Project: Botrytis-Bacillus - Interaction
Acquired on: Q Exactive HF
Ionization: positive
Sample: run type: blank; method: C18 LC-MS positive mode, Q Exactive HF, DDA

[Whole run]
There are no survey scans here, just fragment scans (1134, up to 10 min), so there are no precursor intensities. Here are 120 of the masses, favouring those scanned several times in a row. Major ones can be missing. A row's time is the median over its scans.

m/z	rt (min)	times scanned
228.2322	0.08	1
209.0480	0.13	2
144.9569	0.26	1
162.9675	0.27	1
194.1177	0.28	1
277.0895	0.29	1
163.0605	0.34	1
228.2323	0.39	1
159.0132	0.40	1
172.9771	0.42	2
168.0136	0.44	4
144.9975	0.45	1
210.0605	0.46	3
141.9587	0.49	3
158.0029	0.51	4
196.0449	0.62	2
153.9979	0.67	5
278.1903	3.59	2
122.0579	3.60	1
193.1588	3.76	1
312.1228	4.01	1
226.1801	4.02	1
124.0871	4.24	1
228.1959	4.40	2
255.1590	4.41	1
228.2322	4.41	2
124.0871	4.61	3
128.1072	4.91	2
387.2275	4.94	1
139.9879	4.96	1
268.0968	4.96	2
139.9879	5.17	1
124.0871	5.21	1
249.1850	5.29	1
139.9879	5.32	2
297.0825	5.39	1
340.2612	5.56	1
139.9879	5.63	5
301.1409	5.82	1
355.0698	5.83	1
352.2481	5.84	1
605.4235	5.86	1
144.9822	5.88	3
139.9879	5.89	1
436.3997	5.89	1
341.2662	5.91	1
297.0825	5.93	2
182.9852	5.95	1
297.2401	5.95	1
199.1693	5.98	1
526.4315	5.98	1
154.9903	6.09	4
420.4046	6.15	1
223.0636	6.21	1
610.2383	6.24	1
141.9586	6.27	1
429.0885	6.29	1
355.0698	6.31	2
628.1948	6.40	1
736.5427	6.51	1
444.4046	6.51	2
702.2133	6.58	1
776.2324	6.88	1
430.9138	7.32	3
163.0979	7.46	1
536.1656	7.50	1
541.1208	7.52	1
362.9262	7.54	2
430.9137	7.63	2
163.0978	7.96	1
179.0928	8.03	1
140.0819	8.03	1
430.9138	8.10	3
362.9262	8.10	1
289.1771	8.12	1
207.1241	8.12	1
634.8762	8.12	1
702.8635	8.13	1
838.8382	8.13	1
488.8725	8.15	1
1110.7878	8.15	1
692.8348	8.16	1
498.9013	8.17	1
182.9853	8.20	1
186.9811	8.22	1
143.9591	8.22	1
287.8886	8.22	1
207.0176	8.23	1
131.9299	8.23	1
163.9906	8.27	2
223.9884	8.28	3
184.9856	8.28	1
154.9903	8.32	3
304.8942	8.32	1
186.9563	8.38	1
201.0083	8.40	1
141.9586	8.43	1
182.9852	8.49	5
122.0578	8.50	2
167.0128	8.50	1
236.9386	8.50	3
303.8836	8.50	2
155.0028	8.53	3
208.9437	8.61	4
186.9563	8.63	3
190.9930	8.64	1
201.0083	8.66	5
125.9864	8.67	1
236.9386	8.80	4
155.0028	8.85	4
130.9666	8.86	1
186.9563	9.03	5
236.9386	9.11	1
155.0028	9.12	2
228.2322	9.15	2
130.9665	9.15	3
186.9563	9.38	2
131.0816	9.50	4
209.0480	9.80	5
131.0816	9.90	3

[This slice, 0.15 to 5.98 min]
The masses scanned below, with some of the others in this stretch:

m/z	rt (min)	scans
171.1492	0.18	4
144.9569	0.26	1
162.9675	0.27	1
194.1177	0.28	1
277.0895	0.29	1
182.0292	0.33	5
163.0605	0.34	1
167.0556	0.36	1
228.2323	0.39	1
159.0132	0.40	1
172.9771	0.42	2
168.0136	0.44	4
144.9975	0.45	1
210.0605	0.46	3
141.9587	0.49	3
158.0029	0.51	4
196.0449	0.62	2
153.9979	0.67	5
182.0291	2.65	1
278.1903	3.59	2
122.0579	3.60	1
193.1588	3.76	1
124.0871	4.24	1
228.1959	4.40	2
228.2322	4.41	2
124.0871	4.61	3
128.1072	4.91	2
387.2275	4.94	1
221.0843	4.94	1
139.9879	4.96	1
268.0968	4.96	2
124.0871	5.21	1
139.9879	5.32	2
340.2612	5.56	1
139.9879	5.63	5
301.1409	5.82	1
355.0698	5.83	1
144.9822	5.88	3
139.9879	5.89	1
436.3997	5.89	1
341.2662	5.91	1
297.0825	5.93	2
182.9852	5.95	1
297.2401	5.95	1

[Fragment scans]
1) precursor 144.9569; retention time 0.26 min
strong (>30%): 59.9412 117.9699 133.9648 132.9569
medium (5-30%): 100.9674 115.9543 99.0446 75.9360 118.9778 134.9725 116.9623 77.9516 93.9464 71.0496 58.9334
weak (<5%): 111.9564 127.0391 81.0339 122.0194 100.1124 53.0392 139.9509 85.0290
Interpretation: Reads as inorganic or metal-containing ion.

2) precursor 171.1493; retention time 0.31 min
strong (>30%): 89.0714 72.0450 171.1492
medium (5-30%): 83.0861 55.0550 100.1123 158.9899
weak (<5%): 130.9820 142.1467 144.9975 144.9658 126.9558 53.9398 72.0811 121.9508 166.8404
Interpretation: Likely formula C9H18N2O ([M+H]+, ion C9H19N2O+).
Annotated peaks:
171.1492 = C9H19N2O+ (precursor)
100.1123 = C6H14N+ loss of C3H5NO
89.0714 = C3H9N2O+ loss of C6H10
83.0861 = C6H11+ loss of C3H8N2O
72.0450 = C3H6NO+ loss of C6H13N
55.0550 = C4H7+
Structure candidates for C9H18N2O [M+H]+, most likely first:
0.28 3-Cyclohexyl-1,1-dimethylurea, CN(C)C(=O)NC1CCCCC1
0.72 something else

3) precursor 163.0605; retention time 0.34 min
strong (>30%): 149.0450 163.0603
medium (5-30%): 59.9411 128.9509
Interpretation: Ion formula probably C6H11O5+. A better scan would help confirm this.
Annotated peaks:
163.0603 = C6H11O5+ (precursor)
149.0450 = C5H9O5+ loss of CH2

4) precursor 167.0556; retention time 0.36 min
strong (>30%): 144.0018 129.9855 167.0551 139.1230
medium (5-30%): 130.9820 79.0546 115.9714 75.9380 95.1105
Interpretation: Unassigned.

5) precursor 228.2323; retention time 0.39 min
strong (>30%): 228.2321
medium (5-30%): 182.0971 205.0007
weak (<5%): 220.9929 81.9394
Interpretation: Ion formula probably C14H30NO+. A better scan would help confirm this.

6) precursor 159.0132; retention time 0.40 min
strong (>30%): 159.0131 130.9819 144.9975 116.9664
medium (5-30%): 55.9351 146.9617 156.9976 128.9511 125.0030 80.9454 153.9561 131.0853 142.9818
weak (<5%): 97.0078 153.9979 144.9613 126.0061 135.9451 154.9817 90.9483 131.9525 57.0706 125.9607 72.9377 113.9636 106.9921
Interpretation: Reads as inorganic or metal-containing ion.

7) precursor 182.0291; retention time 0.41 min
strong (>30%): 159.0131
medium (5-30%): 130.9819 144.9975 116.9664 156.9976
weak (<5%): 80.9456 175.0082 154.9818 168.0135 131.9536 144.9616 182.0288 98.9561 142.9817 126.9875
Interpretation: Reads as inorganic or metal-containing ion. A better scan would help confirm this.

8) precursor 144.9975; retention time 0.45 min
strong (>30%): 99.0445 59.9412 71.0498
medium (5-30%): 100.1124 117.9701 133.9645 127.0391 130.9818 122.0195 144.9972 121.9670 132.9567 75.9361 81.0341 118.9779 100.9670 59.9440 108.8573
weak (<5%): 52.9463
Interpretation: Reads as inorganic or metal-containing ion.

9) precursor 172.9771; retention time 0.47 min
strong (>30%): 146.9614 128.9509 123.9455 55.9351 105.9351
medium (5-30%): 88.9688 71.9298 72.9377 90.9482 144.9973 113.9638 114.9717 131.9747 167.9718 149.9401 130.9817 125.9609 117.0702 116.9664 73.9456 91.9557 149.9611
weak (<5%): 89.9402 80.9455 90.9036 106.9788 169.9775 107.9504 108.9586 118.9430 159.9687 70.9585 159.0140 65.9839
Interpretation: Reads as inorganic or metal-containing ion.

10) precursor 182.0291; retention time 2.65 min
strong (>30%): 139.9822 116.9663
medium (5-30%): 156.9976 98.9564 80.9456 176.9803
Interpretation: Reads as inorganic or metal-containing ion.

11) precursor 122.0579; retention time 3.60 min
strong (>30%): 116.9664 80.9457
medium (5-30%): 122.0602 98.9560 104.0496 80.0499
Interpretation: Reads as inorganic or metal-containing ion.

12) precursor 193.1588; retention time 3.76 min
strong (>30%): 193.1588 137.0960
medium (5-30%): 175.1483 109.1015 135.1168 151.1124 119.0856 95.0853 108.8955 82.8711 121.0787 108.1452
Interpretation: Likely formula C13H20O ([M+H]+, ion C13H21O+).
Annotated peaks:
193.1588 = C13H21O+ (precursor)
175.1483 = C13H19+ loss of H2O
151.1124 = C10H15O+ loss of C3H6
137.0960 = C9H13O+ loss of C4H8
135.1168 = C10H15+ loss of C3H6O
119.0856 = C9H11+ loss of C4H10O
109.1015 = C8H13+ loss of C5H8O
95.0853 = C7H11+ loss of C6H10O
Structure candidates for C13H20O [M+H]+, most likely first:
0.42 Ionone, CC(=O)C=CC1C(C)=CCCC1(C)C
0.04 3,5,5-trimethyl-6-(2-methylprop-1-enyl)cyclohex-3-en-1-one, CC(C)=CC1C(=O)CC(C)=CC1(C)C
0.54 something else

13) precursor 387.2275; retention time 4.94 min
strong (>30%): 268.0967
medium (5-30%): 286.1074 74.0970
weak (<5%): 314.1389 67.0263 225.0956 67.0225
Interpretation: Formula candidates: C22H31N2O4+, score 0.20.

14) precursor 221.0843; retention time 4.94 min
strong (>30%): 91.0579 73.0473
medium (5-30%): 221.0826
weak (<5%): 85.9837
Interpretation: Reads as metal adduct ion. A better scan would help confirm this.

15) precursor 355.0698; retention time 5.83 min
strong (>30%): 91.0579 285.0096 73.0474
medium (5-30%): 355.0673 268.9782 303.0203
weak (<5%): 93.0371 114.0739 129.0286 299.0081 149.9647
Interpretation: Reads as siloxane background ion.

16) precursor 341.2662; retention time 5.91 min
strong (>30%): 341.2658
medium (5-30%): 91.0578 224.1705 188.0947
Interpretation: Composition C18H38NaO4+; not identified further. Another ion of the same compound would help confirm this.

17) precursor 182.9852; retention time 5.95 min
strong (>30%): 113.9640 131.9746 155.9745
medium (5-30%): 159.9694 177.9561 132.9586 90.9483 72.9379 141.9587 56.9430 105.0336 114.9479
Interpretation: Reads as inorganic or metal-containing ion.

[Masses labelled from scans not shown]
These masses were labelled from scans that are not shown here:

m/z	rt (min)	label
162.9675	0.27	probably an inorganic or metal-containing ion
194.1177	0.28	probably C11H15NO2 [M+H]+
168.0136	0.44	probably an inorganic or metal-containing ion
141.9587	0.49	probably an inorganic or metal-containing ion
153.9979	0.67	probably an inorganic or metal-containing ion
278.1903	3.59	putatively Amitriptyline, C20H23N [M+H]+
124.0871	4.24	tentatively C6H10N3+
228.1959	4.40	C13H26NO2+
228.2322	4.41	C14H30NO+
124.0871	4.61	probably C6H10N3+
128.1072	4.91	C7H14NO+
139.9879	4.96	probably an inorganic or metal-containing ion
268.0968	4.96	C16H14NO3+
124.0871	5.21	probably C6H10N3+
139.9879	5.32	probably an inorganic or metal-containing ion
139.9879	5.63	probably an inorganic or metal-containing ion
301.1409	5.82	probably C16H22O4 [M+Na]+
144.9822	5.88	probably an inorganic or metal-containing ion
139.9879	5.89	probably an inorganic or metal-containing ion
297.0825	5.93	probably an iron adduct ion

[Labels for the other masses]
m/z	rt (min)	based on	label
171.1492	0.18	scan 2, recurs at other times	probably C9H18N2O [M+H]+ (perhaps background, or a peak's tail)
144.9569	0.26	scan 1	probably an inorganic or metal-containing ion
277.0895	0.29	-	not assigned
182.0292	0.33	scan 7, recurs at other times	probably an inorganic or metal-containing ion (perhaps background, or a peak's tail)
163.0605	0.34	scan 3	tentatively C6H11O5+
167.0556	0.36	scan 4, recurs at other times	not assigned (perhaps background, or a peak's tail)
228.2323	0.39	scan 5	tentatively C14H30NO+
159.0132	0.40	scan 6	probably an inorganic or metal-containing ion
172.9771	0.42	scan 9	probably an inorganic or metal-containing ion
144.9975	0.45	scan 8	probably an inorganic or metal-containing ion
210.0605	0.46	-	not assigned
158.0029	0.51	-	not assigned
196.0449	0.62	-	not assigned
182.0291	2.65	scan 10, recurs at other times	probably an inorganic or metal-containing ion (perhaps background, or a peak's tail)
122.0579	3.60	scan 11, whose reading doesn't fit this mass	not assigned
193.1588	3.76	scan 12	probably C13H20O [M+H]+
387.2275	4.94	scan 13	not assigned
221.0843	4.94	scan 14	probably a metal adduct ion
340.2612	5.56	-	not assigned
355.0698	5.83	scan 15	probably a siloxane background ion
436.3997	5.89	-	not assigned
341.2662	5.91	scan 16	probably C18H38NaO4+
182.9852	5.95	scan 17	probably an inorganic or metal-containing ion
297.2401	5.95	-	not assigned